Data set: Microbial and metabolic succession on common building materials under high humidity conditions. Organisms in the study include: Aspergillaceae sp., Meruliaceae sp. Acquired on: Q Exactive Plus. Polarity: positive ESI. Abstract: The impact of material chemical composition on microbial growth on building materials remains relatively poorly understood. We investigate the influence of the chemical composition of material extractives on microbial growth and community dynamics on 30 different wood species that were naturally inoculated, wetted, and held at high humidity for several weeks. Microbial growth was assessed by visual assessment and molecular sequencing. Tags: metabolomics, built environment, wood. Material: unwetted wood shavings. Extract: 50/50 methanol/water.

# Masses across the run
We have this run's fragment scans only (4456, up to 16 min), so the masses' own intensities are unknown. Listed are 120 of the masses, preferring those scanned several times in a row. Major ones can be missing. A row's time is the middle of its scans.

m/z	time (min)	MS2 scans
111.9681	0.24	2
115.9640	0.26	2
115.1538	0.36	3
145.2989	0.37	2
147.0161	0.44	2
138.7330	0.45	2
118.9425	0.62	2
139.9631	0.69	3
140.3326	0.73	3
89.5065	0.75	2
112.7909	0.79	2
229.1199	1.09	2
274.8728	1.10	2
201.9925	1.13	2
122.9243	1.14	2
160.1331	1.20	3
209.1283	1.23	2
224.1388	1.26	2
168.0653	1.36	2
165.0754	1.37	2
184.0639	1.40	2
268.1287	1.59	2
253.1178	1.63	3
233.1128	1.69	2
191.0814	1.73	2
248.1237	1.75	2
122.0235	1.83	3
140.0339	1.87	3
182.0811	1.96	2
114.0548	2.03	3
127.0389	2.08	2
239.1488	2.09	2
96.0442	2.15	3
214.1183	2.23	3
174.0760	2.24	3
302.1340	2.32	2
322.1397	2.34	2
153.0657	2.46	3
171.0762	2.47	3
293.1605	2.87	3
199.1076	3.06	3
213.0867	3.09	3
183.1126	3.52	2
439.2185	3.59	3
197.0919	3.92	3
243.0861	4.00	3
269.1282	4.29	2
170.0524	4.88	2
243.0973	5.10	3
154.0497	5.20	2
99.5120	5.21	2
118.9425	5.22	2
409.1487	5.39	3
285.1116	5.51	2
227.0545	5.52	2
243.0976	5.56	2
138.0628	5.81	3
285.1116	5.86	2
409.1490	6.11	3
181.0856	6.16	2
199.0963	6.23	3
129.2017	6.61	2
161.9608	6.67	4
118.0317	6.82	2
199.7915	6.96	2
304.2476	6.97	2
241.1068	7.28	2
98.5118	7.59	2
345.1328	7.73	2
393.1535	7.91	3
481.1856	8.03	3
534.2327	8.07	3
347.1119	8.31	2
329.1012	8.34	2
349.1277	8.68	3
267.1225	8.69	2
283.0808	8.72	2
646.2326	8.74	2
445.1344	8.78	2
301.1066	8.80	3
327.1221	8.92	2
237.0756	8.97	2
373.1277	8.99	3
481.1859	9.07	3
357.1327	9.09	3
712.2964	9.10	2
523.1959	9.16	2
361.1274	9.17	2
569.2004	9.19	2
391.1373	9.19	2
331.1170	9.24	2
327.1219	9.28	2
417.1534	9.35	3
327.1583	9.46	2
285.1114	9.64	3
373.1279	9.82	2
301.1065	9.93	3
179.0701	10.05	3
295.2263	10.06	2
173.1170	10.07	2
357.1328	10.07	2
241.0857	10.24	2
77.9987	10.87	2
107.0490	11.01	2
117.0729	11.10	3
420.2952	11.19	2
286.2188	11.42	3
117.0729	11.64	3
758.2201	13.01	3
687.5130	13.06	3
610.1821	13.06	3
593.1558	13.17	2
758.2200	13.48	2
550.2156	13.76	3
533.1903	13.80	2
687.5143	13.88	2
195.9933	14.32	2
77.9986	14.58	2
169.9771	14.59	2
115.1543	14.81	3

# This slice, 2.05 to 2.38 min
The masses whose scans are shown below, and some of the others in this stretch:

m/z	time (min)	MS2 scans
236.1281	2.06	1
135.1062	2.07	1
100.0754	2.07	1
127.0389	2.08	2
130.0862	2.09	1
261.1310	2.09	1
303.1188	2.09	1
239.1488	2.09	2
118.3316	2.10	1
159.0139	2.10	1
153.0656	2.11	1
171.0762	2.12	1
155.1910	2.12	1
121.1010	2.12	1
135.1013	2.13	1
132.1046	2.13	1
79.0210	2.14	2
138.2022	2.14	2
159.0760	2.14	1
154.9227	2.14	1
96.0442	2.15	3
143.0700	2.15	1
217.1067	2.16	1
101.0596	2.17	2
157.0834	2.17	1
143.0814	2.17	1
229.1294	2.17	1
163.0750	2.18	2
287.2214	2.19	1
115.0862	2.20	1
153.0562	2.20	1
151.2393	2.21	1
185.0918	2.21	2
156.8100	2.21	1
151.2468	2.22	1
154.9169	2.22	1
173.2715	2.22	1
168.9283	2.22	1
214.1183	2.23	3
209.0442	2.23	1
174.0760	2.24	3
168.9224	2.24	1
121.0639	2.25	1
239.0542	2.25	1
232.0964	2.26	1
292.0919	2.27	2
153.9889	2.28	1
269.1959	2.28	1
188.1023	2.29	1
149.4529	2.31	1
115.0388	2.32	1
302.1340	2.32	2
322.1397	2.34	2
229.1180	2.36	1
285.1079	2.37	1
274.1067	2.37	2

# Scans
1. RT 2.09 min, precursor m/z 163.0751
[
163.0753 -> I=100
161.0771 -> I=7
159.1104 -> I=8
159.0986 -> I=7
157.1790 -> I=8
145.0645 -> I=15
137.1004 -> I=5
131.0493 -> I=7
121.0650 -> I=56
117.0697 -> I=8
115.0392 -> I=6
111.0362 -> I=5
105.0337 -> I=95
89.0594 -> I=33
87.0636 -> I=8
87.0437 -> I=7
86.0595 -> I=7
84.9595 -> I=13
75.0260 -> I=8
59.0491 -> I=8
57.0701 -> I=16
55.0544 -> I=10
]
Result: Ion formula C10H11O2+; adduct and structure open.
Assigned peaks:
  m/z 55.0544 C4H7+ (loss of C6H4O2)
  m/z 59.0491 C3H7O+ (loss of C7H4O)
  m/z 87.0437 C4H7O2+ (loss of C6H4)
  m/z 105.0337 C7H5O+ (loss of C3H6O)
  m/z 117.0697 C9H9+ (loss of CH2O2)
  m/z 121.0650 C8H9O+ (loss of C2H2O)
  m/z 131.0493 C9H7O+ (loss of CH4O)
  m/z 145.0645 C10H9O+ (loss of H2O)
  m/z 163.0753 C10H11O2+ precursor

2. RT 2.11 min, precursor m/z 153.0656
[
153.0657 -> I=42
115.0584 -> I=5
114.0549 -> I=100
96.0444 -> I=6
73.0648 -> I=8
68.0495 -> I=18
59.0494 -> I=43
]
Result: Best ion formula, uncertain: C7H9N2O2+.
Assigned peaks:
  m/z 59.0494 C3H7O+ (loss of C4H2N2O)
  m/z 68.0495 C4H6N+ (loss of C3H3NO2)
  m/z 96.0444 C5H6NO+ (loss of C2H3NO)
  m/z 114.0549 C5H8NO2+ (loss of C2HN)
  m/z 153.0657 C7H9N2O2+ precursor

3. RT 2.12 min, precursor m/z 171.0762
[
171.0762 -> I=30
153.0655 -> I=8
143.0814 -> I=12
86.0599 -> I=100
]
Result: Likely formula C7H10N2O3 ([M+H]+, ion C7H11N2O3+).
Assigned peaks:
  m/z 86.0599 C4H8NO+ (loss of C3H3NO2)
  m/z 143.0814 C6H11N2O2+ (loss of CO)
  m/z 153.0655 C7H9N2O2+ (loss of H2O)
  m/z 171.0762 C7H11N2O3+ precursor
Ranked candidates for C7H10N2O3 [M+H]+:
  O=C1NCC(=O)N2CC(O)CC12 0.06
  Cyclo-(2-hydroxy-Pro-Gly), O=C1CNC(=O)C2(O)CCCN12 0.04
  something else 0.90

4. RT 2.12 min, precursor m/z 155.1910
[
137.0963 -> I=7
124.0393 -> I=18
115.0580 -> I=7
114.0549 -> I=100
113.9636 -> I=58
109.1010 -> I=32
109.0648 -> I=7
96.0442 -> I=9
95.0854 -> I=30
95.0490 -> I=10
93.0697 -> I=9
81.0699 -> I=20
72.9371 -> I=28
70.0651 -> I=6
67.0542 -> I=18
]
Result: No annotation.

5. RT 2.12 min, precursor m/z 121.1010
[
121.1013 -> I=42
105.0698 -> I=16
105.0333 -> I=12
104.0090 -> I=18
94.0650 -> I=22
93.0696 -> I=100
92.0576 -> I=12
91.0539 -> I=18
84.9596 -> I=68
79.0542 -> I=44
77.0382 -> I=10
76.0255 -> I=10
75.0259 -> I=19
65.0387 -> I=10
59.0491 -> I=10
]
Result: Ion formula C9H13+; adduct and structure open. Another ion of the same compound would help confirm this.
Assigned peaks:
  m/z 65.0387 C5H5+ (loss of C4H8)
  m/z 77.0382 C6H5+ (loss of C3H8)
  m/z 79.0542 C6H7+ (loss of C3H6)
  m/z 91.0539 C7H7+ (loss of C2H6)
  m/z 93.0696 C7H9+ (loss of C2H4)
  m/z 105.0698 C8H9+ (loss of CH4)
  m/z 121.1013 C9H13+ precursor

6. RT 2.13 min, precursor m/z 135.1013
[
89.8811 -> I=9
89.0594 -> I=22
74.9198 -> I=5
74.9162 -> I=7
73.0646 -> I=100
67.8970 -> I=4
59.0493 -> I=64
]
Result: Likely 2-(2-Ethoxyethoxy)ethanol, CCOCCOCCO (C6H14O3, [M+H]+). Likely class: Organooxygen compounds.
Assigned peaks:
  m/z 59.0493 C3H7O+ (loss of C3H8O2)
  m/z 73.0646 C4H9O+ (loss of C2H6O2)
  m/z 89.0594 C4H9O2+ (loss of C2H6O)
Ranked candidates for C6H14O3 [M+H]+:
  2-(2-Ethoxyethoxy)ethanol, CCOCCOCCO 0.77
  something else 0.23

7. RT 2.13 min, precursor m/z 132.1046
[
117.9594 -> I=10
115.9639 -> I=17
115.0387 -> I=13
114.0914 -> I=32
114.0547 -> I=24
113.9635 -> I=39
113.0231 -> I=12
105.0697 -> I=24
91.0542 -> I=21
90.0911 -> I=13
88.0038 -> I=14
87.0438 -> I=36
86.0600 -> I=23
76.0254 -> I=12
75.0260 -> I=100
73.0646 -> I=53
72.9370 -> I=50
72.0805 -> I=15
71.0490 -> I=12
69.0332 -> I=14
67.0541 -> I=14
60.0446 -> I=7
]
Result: No confident match or formula.

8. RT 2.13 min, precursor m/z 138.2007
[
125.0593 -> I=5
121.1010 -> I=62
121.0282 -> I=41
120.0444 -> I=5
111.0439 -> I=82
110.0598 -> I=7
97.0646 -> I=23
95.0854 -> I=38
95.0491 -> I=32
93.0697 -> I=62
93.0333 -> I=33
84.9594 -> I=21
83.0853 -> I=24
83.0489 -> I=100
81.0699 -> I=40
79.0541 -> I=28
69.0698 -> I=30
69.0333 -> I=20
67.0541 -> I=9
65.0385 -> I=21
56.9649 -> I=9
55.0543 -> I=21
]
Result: Not annotated.

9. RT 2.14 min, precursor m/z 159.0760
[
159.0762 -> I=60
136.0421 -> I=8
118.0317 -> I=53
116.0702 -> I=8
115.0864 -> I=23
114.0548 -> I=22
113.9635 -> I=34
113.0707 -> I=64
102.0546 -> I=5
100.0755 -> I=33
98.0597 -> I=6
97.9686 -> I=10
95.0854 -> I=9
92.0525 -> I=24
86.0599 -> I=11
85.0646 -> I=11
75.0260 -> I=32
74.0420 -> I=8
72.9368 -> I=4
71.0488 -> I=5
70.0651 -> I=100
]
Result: Likely formula C6H10N2O3 ([M+H]+, ion C6H11N2O3+). Likely class: Carboxylic acids and derivatives.
Assigned peaks:
  m/z 70.0651 C4H8N+ (loss of C2H3NO3)
  m/z 71.0488 C4H7O+ (loss of C2H4N2O2)
  m/z 85.0646 C5H9O+ (loss of CH2N2O2)
  m/z 86.0599 C4H8NO+ (loss of C2H3NO2)
  m/z 98.0597 C5H8NO+ (loss of CH3NO2)
  m/z 100.0755 C5H10NO+ (loss of CHNO2)
  m/z 102.0546 C4H8NO2+ (loss of C2H3NO)
  m/z 113.0707 C5H9N2O+ (loss of CH2O2)
  m/z 114.0548 C5H8NO2+ (loss of CH3NO)
  m/z 115.0864 C5H11N2O+ (loss of CO2)
  m/z 116.0702 C5H10NO2+ (loss of HNCO)
  m/z 159.0762 C6H11N2O3+ precursor

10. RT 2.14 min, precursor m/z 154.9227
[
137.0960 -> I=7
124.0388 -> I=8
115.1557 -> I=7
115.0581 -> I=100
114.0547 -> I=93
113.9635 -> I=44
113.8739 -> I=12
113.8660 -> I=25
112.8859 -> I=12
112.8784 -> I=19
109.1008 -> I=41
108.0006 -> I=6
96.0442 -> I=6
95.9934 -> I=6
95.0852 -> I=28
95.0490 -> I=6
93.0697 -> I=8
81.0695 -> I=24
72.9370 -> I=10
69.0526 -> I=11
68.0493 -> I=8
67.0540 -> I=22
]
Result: Not annotated.

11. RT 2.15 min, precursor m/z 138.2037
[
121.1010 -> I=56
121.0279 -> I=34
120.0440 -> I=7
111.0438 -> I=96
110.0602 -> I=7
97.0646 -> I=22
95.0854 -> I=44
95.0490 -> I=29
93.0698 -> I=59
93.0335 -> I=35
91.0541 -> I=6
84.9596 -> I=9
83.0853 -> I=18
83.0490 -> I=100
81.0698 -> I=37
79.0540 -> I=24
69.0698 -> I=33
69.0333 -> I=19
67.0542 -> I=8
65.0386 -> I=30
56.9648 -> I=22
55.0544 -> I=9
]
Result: No confident match or formula.

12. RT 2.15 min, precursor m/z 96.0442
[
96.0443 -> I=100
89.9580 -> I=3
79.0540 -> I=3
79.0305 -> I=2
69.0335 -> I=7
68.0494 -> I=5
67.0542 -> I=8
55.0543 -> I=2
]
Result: Ion formula C5H6NO+; adduct and structure open. Another ion of the same compound would help confirm this.

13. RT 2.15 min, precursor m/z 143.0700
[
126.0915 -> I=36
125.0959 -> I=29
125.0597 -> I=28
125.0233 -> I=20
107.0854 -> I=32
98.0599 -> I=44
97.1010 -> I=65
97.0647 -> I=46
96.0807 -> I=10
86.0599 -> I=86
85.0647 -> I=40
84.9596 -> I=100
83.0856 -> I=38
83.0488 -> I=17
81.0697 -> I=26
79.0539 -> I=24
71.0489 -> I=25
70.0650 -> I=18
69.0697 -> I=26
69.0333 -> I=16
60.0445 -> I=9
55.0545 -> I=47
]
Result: Losses from the precursor: H2O to 125.0597, CH2O2 to 97.0647, CH2O2 + H2O to 79.0539, C2H2O3 to 69.0697. By mass alone: 86.0599 C4H8NO+, 83.0856 C6H11+, 81.0697 C6H9+, 79.0539 C6H7+, 70.0650 C4H8N+, 69.0697 C5H9+, 55.0545 C4H7+.

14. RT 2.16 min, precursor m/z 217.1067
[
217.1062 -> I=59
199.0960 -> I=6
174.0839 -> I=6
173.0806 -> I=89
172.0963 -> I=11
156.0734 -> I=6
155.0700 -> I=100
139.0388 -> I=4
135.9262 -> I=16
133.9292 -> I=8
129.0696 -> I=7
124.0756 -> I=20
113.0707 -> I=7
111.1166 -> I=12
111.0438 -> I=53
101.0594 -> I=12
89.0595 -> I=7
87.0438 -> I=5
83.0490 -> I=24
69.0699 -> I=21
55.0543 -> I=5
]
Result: Tentatively Lactone G (AA-DEG), O=C1CCCCC(=O)OCCOCCO1 (C10H16O5, [M+H]+).
Assigned peaks:
  m/z 55.0543 C4H7+ (loss of C6H10O5)
  m/z 69.0699 C5H9+ (loss of C5H8O5)
  m/z 83.0490 C5H7O+ (loss of C5H10O4)
  m/z 87.0438 C4H7O2+ (loss of C6H10O3)
  m/z 89.0595 C4H9O2+ (loss of C6H8O3)
  m/z 101.0594 C5H9O2+ (loss of C5H8O3)
  m/z 111.0438 C6H7O2+ (loss of C4H10O3)
  m/z 111.1166 C8H15+ (loss of C2H2O5)
  m/z 139.0388 C7H7O3+
  m/z 155.0700 C8H11O3+ (loss of C2H6O2)
  m/z 173.0806 C8H13O4+ (loss of C2H4O)
  m/z 199.0960 C10H15O4+ (loss of H2O)
  m/z 217.1062 C10H17O5+ precursor
Ranked candidates for C10H16O5 [M+H]+:
  Lactone G (AA-DEG), O=C1CCCCC(=O)OCCOCCO1 0.60
  something else 0.40

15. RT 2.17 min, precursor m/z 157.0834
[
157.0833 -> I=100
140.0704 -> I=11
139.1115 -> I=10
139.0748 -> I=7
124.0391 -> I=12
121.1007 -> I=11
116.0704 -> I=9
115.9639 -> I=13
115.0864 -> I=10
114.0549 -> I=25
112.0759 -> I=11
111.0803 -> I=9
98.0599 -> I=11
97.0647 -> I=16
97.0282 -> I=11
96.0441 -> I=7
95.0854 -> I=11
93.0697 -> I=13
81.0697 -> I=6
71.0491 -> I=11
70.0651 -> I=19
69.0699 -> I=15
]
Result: By mass alone: 116.0704 C5H10NO2+, 115.0864 C5H11N2O+, 114.0549 C5H8NO2+, 112.0759 C6H10NO+.

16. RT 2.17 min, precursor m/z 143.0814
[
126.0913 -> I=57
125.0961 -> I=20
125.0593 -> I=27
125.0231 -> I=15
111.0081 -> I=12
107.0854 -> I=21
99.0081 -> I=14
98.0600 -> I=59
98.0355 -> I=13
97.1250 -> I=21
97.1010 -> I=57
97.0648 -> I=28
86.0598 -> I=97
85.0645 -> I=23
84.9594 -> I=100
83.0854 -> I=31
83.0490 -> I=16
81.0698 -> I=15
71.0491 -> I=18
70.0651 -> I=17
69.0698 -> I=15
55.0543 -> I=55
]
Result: Likely formula C6H10N2O2 ([M+H]+, ion C6H11N2O2+).

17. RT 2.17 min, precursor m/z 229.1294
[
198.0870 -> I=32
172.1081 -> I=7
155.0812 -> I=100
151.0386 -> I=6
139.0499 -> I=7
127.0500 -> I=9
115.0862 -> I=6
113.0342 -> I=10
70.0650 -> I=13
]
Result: Likely formula C9H16N4O3 ([M+H]+, ion C9H17N4O3+).
Assigned peaks:
  m/z 70.0650 C4H8N+ (loss of C5H9N3O3)
  m/z 113.0342 C4H5N2O2+ (loss of C5H12N2O)
  m/z 115.0862 C5H11N2O+ (loss of C4H6N2O2)
  m/z 127.0500 C5H7N2O2+ (loss of C4H10N2O)
  m/z 139.0499 C6H7N2O2+ (loss of C3H10N2O)
  m/z 155.0812 C7H11N2O2+ (loss of C2H6N2O)
  m/z 172.1081 C7H14N3O2+ (loss of C2H3NO)
  m/z 198.0870 C8H12N3O3+ (loss of CH5N)
Ranked candidates for C9H16N4O3 [M+H]+:
  H-Gly-Pro-Gly-NH2, NCC(=O)N1CCCC1C(=O)NCC(N)=O 0.43
  something else 0.57

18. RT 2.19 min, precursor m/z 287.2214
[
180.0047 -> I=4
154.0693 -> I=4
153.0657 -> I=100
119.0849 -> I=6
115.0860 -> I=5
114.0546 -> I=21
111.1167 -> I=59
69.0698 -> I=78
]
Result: Ion formula C16H31O4+; adduct and structure open.
Assigned peaks:
  m/z 69.0698 C5H9+
  m/z 111.1167 C8H15+ (loss of C8H16O4)
  m/z 119.0849 C9H11+

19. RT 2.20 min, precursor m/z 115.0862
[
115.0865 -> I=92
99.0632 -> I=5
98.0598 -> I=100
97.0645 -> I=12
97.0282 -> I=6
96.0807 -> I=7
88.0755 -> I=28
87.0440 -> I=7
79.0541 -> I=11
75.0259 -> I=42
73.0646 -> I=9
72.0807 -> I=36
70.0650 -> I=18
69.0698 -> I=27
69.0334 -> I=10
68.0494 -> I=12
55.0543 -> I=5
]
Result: Likely formula C5H10N2O ([M+H]+, ion C5H11N2O+).
Assigned peaks:
  m/z 55.0543 C4H7+ (loss of CH4N2O)
  m/z 68.0494 C4H6N+ (loss of CH5NO)
  m/z 69.0334 C4H5O+ (loss of CH6N2)
  m/z 70.0650 C4H8N+ (loss of CH3NO)
  m/z 72.0807 C4H10N+ (loss of HNCO)
  m/z 73.0646 C4H9O+ (loss of CH2N2)
  m/z 88.0755 C4H10NO+ (loss of HCN)
  m/z 98.0598 C5H8NO+ (loss of NH3)
  m/z 115.0865 C5H11N2O+ precursor
Ranked candidates for C5H10N2O [M+H]+:
  1,3-diazepan-2-one, O=C1NCCCCN1 0.07
  pyrrolidine-1-carboxamide, NC(=O)N1CCCC1 0.06
  something else 0.87

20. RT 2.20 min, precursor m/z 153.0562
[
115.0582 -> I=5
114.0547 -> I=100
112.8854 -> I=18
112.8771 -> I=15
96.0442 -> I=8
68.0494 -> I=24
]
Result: Unassigned.

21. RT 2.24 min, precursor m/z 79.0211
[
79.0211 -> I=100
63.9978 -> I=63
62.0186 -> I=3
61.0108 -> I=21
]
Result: C2H6OS, seen as [M+H]+; assigned to Dimethyl sulfoxide, C[S+](C)[O-].
Assigned peaks:
  m/z 61.0108 C2H5S+ (loss of H2O)
  m/z 79.0211 C2H7OS+ precursor
Ranked candidates for C2H6OS [M+H]+:
  Dimethyl sulfoxide, C[S+](C)[O-] 0.90
  something else 0.10

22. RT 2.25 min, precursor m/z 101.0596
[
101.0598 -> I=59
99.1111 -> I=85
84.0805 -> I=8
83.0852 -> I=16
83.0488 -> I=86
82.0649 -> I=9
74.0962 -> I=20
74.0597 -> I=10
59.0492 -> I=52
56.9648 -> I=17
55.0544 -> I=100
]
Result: Likely formula C5H8O2 ([M+H]+, ion C5H9O2+).
Assigned peaks:
  m/z 55.0544 C4H7+ (loss of CH2O2)
  m/z 59.0492 C3H7O+ (loss of C2H2O)
  m/z 83.0488 C5H7O+ (loss of H2O)
  m/z 101.0598 C5H9O2+ precursor
Ranked candidates for C5H8O2 [M+H]+:
  Acetylacetone, CC(=O)CC(C)=O 0.35
  4-Oxopentanal, CC(=O)CCC=O 0.10
  Glutaraldehyde, O=CCCCC=O 0.09
  something else 0.46

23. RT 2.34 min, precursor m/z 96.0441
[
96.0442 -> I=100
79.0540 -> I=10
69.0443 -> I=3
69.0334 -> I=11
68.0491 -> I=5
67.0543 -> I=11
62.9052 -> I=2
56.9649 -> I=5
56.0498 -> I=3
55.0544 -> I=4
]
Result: Ion formula C5H6NO+; adduct and structure open. Another ion of the same compound would help confirm this.

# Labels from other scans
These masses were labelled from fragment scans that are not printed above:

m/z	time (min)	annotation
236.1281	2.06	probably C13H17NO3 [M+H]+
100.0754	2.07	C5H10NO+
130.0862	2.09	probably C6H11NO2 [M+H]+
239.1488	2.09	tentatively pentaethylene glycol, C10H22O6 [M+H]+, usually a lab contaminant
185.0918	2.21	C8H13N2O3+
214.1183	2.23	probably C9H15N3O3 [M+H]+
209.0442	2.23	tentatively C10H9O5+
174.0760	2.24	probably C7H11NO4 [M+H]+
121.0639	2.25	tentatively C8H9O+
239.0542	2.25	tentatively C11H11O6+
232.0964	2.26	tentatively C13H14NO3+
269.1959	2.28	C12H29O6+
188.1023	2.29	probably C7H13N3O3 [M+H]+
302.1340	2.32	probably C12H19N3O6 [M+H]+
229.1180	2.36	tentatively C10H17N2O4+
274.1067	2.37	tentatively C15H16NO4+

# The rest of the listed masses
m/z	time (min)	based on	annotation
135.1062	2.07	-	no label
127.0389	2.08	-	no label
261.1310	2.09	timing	probably [M+Na]+ of the molecule that gives 239.1488 (tentatively pentaethylene glycol), usually a lab contaminant
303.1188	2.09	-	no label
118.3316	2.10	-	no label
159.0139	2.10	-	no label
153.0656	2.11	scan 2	tentatively C7H9N2O2+
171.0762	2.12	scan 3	probably C7H10N2O3 [M+H]+
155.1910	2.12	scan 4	no label
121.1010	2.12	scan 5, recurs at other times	probably C9H13+ (perhaps background, or a peak's tail)
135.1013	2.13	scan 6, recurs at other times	likely 2-(2-Ethoxyethoxy)ethanol, C6H14O3 [M+H]+, usually a lab contaminant (perhaps background, or a peak's tail)
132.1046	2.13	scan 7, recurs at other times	no label (perhaps background, or a peak's tail)
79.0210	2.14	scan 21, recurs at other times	Dimethyl sulfoxide, C2H6OS [M+H]+, usually a lab contaminant (perhaps background, or a peak's tail)
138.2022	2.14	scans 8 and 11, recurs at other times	no label (perhaps background, or a peak's tail)
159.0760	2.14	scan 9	probably C6H10N2O3 [M+H]+
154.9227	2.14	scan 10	no label
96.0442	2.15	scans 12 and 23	probably C5H6NO+
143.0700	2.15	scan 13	no label
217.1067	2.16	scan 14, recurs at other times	tentatively Lactone G (AA-DEG), C10H16O5 [M+H]+, usually a lab contaminant (perhaps background, or a peak's tail)
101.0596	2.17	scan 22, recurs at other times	probably C5H8O2 [M+H]+ (perhaps background, or a peak's tail)
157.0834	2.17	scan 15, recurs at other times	no label (perhaps background, or a peak's tail)
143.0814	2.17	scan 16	probably C6H10N2O2 [M+H]+
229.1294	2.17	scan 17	probably C9H16N4O3 [M+H]+
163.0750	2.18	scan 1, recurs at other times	C10H11O2+ (perhaps background, or a peak's tail)
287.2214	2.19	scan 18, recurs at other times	C16H31O4+ (perhaps background, or a peak's tail)
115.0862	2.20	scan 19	probably C5H10N2O [M+H]+
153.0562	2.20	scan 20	no label
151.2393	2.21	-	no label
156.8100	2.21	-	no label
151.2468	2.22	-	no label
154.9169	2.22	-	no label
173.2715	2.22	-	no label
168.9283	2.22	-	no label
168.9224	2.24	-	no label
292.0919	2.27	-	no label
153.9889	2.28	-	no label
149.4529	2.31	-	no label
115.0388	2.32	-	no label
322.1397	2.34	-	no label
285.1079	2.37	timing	probably [M+H-NH3]+ of the molecule that gives 302.1340 (C12H19N3O6)

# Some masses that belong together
- At 2.09 min, 2 masses probably come from one molecule, tentatively pentaethylene glycol (C10H22O6), usually a lab contaminant: 239.1488 [M+H]+ and 261.1310 [M+Na]+.
- At 2.32 min, 2 masses probably come from one molecule, C12H19N3O6: 302.1340 [M+H]+ and 285.1079 [M+H-NH3]+.